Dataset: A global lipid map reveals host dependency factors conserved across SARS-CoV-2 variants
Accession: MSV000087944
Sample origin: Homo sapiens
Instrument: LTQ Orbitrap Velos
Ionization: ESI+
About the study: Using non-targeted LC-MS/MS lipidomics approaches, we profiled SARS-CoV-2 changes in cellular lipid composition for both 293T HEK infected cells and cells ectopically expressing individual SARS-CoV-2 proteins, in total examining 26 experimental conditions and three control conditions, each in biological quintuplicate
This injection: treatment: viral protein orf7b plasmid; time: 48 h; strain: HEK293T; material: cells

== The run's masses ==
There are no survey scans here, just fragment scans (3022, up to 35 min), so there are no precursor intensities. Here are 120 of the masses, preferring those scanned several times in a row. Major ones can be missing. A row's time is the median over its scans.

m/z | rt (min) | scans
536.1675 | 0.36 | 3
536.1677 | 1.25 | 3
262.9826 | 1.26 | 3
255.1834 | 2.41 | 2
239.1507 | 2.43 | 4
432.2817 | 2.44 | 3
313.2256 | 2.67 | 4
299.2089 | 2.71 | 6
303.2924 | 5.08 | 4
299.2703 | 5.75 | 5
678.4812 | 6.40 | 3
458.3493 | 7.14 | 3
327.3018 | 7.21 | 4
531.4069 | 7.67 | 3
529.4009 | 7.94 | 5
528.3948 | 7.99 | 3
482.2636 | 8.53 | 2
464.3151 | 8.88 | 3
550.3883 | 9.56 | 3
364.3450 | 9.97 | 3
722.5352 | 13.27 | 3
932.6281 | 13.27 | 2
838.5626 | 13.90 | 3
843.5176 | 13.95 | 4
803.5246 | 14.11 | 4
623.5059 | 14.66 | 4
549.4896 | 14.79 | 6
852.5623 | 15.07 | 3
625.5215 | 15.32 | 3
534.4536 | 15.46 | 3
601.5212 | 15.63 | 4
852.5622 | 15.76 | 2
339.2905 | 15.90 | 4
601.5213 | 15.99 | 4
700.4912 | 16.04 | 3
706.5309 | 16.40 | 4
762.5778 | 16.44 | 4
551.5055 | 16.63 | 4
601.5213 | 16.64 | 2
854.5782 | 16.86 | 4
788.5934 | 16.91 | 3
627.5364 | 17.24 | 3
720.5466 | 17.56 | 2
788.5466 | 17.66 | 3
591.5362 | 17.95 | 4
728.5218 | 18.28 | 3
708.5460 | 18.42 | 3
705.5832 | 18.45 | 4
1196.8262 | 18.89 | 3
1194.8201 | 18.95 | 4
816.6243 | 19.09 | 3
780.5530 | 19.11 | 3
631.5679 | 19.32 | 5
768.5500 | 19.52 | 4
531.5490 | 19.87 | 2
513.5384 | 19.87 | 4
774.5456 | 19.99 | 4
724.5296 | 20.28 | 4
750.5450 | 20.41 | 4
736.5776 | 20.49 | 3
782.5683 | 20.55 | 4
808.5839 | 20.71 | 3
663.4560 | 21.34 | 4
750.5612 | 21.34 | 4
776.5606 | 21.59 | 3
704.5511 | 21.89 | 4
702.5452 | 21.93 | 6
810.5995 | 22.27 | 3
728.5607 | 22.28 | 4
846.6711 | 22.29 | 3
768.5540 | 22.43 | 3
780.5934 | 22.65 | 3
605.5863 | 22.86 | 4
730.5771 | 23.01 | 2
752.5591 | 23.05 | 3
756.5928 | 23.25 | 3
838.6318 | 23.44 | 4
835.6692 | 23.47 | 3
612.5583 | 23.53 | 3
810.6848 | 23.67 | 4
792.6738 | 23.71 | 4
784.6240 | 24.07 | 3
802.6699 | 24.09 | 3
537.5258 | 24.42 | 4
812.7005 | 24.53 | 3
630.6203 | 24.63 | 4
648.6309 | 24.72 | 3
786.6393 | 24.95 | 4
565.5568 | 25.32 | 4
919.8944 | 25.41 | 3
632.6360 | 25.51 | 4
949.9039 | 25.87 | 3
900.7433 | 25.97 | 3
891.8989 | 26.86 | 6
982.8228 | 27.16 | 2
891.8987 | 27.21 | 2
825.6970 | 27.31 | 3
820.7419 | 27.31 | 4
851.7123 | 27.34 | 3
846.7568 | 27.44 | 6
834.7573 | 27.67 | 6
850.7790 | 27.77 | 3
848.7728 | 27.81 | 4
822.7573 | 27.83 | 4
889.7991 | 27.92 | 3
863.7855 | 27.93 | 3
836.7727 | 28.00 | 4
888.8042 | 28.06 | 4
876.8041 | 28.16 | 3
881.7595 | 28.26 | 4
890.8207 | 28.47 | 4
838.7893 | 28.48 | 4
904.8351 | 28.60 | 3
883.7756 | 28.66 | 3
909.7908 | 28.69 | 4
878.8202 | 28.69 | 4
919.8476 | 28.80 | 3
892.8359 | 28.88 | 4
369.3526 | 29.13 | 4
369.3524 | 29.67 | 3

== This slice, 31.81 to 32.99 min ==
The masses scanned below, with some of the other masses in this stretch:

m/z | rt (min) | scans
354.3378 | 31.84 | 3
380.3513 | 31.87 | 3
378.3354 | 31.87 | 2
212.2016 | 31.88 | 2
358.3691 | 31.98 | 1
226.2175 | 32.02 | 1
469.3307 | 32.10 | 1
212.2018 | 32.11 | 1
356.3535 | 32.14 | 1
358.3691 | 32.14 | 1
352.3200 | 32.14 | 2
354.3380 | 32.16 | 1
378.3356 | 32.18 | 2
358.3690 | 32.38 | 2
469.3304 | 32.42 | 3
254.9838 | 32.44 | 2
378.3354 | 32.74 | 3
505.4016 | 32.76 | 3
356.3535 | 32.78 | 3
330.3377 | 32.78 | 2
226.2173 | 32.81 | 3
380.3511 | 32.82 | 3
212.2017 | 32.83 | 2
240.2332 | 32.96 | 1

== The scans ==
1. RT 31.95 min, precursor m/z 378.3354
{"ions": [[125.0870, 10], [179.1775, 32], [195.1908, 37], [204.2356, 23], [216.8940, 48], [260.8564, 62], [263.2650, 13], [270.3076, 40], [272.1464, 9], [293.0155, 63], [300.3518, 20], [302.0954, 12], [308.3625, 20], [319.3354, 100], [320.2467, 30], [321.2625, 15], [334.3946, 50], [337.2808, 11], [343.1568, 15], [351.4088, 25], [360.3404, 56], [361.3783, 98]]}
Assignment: Composition C22H45NNaO2+; not identified further. This ion alone may not settle the call. Much of the strong signal is not assigned to this ion.

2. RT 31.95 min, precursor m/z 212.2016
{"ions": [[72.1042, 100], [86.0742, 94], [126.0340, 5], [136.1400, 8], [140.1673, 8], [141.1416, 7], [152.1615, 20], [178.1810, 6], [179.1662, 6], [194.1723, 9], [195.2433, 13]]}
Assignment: Best ion formula, uncertain: C13H26NO+. Much of the strong signal is not assigned to this ion.

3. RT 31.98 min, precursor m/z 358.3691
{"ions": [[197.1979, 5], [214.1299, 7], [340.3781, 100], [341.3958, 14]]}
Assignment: Best ion formula, uncertain: C22H48NO2+.

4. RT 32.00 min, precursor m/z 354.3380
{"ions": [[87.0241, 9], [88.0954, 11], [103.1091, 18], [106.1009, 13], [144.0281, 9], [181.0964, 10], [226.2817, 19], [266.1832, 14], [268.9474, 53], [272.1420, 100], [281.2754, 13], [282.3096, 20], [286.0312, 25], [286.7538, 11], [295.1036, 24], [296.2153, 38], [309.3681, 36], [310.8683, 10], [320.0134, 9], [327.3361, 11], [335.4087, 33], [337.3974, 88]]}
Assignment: Best ion formula, uncertain: C22H44NO2+. A better scan would help confirm this. Much of the strong signal is not assigned to this ion.

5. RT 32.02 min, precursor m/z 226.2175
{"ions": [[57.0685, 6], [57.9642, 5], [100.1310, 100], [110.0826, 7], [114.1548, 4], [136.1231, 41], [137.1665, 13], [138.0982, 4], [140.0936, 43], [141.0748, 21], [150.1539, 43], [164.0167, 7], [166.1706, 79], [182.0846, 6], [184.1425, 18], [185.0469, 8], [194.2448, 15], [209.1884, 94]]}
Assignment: Composition C14H28NO+; not identified further. A better scan would help confirm this. Much of the strong signal is not assigned to this ion.

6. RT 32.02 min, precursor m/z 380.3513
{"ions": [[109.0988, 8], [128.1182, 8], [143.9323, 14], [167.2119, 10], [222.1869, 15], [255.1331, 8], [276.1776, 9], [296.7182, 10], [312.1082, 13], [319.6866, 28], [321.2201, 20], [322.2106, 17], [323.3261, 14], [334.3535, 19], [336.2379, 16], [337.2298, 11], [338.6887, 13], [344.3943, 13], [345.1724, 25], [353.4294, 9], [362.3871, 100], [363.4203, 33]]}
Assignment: Composition C22H47NNaO2+; not identified further. This ion alone may not settle the call. Much of the strong signal is not assigned to this ion.

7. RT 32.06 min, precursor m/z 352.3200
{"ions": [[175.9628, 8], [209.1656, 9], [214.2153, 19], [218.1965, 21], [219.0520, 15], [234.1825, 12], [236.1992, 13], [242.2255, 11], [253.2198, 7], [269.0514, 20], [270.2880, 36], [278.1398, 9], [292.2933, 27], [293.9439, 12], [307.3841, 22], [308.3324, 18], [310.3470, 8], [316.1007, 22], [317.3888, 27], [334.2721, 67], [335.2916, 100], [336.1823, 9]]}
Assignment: Best ion formula, uncertain: C20H43NNaO2+. This ion alone may not settle the call. Much of the strong signal is not assigned to this ion.

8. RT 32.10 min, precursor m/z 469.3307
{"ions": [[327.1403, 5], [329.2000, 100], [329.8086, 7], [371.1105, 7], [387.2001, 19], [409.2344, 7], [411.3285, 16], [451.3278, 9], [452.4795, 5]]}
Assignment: Best ion formula, uncertain: C28H46NaO4+. A better scan would help confirm this. Much of the strong signal is not assigned to this ion.

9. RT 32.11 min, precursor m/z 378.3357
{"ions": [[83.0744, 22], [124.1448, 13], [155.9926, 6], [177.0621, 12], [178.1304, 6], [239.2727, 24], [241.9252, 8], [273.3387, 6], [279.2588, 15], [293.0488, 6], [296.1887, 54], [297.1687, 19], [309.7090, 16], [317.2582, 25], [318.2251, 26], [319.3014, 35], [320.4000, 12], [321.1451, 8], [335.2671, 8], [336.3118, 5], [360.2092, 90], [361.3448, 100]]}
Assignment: Composition C22H45NNaO2+; not identified further. This ion alone may not settle the call. Much of the strong signal is not assigned to this ion.

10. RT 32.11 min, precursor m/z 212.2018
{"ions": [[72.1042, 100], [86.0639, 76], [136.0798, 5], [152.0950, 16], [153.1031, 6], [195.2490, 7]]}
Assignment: Best ion formula, uncertain: C13H26NO+. A better scan would help confirm this. Much of the strong signal is not assigned to this ion.

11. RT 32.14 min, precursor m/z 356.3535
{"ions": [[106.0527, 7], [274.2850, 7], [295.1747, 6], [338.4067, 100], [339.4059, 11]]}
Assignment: Composition C22H46NO2+; not identified further. A better scan would help confirm this. Much of the strong signal is not assigned to this ion.

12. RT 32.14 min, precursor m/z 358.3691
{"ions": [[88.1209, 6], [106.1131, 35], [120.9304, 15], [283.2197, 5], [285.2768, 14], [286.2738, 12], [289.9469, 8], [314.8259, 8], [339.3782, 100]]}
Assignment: Composition C22H48NO2+; not identified further.

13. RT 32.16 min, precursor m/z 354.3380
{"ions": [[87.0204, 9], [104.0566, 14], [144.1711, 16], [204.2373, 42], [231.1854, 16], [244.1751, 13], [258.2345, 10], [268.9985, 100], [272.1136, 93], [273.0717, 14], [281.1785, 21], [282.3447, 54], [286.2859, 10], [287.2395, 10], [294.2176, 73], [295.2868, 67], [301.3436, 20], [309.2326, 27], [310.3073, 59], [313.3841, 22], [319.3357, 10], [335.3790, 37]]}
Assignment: Best ion formula, uncertain: C22H44NO2+. Much of the strong signal is not assigned to this ion.

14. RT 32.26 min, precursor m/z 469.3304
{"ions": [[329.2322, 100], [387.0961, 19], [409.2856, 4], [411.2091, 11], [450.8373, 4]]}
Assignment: Best ion formula, uncertain: C28H46NaO4+. A better scan would help confirm this. Much of the strong signal is not assigned to this ion.

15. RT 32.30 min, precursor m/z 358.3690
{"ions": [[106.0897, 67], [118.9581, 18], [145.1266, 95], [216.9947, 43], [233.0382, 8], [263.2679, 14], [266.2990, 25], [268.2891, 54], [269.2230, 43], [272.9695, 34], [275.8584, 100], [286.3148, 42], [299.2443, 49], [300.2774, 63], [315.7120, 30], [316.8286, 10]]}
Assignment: Best ion formula, uncertain: C22H48NO2+. A better scan would help confirm this.

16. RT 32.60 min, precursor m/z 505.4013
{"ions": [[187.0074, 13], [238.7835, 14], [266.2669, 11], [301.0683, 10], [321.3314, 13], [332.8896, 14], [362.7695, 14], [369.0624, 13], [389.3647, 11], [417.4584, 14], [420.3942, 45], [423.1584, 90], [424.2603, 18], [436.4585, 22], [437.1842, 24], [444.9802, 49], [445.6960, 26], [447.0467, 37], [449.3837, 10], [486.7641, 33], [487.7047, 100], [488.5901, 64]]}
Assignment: Best ion formula, uncertain: C30H53N2O4+. A better scan would help confirm this. Much of the strong signal is not assigned to this ion.

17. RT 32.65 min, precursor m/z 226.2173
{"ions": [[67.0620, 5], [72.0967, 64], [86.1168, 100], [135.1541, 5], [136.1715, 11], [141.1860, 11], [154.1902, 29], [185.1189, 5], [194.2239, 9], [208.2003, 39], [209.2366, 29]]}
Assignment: Best ion formula, uncertain: C14H28NO+. A better scan would help confirm this. Much of the strong signal is not assigned to this ion.

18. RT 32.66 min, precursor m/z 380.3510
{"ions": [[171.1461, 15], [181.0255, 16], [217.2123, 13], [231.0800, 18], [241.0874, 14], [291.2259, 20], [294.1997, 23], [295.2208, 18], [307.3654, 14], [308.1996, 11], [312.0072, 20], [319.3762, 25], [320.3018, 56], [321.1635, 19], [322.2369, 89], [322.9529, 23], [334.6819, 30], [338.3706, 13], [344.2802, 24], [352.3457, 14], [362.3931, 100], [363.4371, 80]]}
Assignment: Composition C22H47NNaO2+; not identified further. This ion alone may not settle the call. Much of the strong signal is not assigned to this ion.

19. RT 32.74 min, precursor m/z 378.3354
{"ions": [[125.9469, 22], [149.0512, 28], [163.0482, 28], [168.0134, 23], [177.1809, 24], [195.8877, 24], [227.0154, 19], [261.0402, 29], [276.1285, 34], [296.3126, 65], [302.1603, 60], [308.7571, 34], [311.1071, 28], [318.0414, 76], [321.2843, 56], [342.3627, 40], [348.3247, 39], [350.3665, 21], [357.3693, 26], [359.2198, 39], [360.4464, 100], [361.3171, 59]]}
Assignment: Best ion formula, uncertain: C22H45NNaO2+. This ion alone may not settle the call. Much of the strong signal is not assigned to this ion.

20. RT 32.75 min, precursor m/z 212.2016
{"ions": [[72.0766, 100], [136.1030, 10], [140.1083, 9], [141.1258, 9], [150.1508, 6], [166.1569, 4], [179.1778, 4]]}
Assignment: Best ion formula, uncertain: C13H26NO+. Much of the strong signal is not assigned to this ion.

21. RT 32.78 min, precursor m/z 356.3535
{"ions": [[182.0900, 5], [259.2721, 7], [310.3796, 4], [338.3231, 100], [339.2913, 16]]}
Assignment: Composition C22H46NO2+; not identified further. Much of the strong signal is not assigned to this ion.

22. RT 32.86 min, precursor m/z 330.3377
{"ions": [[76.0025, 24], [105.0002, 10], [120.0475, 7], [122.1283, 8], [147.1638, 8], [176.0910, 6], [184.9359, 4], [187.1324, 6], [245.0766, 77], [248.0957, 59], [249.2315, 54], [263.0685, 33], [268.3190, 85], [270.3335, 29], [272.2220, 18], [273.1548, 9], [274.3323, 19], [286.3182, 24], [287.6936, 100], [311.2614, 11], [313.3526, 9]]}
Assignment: Best ion formula, uncertain: C20H44NO2+. Much of the strong signal is not assigned to this ion.

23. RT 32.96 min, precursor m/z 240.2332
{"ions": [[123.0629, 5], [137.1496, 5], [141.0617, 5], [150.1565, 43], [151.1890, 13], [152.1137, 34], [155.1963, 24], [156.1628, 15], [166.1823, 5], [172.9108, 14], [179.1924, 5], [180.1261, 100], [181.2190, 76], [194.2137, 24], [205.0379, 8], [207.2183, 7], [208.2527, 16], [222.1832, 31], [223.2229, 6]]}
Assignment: Best ion formula, uncertain: C15H30NO+. A better scan would help confirm this. Much of the strong signal is not assigned to this ion.

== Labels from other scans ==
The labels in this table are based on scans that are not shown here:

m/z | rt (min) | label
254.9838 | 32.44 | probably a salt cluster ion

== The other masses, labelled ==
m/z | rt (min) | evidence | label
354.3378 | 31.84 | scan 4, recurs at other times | tentatively C22H44NO2+ (the spectrum may be mixed) (perhaps background, or a peak's tail)
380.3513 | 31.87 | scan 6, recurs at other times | probably C22H47NNaO2+ (the spectrum may be mixed) (perhaps background, or a peak's tail)
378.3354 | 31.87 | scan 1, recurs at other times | probably C22H45NNaO2+ (the spectrum may be mixed) (perhaps background, or a peak's tail)
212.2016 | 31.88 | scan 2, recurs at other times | tentatively C13H26NO+ (the spectrum may be mixed) (perhaps background, or a peak's tail)
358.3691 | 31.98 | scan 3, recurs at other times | tentatively C22H48NO2+ (perhaps background, or a peak's tail)
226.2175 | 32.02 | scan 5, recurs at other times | probably C14H28NO+ (the spectrum may be mixed) (perhaps background, or a peak's tail)
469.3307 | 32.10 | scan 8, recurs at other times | tentatively C28H46NaO4+ (the spectrum may be mixed) (perhaps background, or a peak's tail)
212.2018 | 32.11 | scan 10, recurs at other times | tentatively C13H26NO+ (the spectrum may be mixed) (perhaps background, or a peak's tail)
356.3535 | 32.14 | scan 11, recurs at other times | probably C22H46NO2+ (the spectrum may be mixed) (perhaps background, or a peak's tail)
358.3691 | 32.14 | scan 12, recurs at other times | probably C22H48NO2+ (perhaps background, or a peak's tail)
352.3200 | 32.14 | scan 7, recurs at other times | tentatively C20H43NNaO2+ (the spectrum may be mixed) (perhaps background, or a peak's tail)
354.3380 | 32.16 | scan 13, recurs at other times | tentatively C22H44NO2+ (the spectrum may be mixed) (perhaps background, or a peak's tail)
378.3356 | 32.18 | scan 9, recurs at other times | probably C22H45NNaO2+ (the spectrum may be mixed) (perhaps background, or a peak's tail)
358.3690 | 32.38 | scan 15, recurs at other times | tentatively C22H48NO2+ (perhaps background, or a peak's tail)
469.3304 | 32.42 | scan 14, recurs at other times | tentatively C28H46NaO4+ (the spectrum may be mixed) (perhaps background, or a peak's tail)
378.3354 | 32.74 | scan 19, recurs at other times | tentatively C22H45NNaO2+ (the spectrum may be mixed) (perhaps background, or a peak's tail)
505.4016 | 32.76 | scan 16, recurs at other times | tentatively C30H53N2O4+ (the spectrum may be mixed) (perhaps background, or a peak's tail)
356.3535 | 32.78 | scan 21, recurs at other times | probably C22H46NO2+ (the spectrum may be mixed) (perhaps background, or a peak's tail)
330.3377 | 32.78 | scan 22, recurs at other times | tentatively C20H44NO2+ (the spectrum may be mixed) (perhaps background, or a peak's tail)
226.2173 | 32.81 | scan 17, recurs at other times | tentatively C14H28NO+ (the spectrum may be mixed) (perhaps background, or a peak's tail)
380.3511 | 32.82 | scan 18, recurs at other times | probably C22H47NNaO2+ (the spectrum may be mixed) (perhaps background, or a peak's tail)
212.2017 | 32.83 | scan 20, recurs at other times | tentatively C13H26NO+ (the spectrum may be mixed) (perhaps background, or a peak's tail)
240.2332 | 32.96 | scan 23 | tentatively C15H30NO+ (the spectrum may be mixed)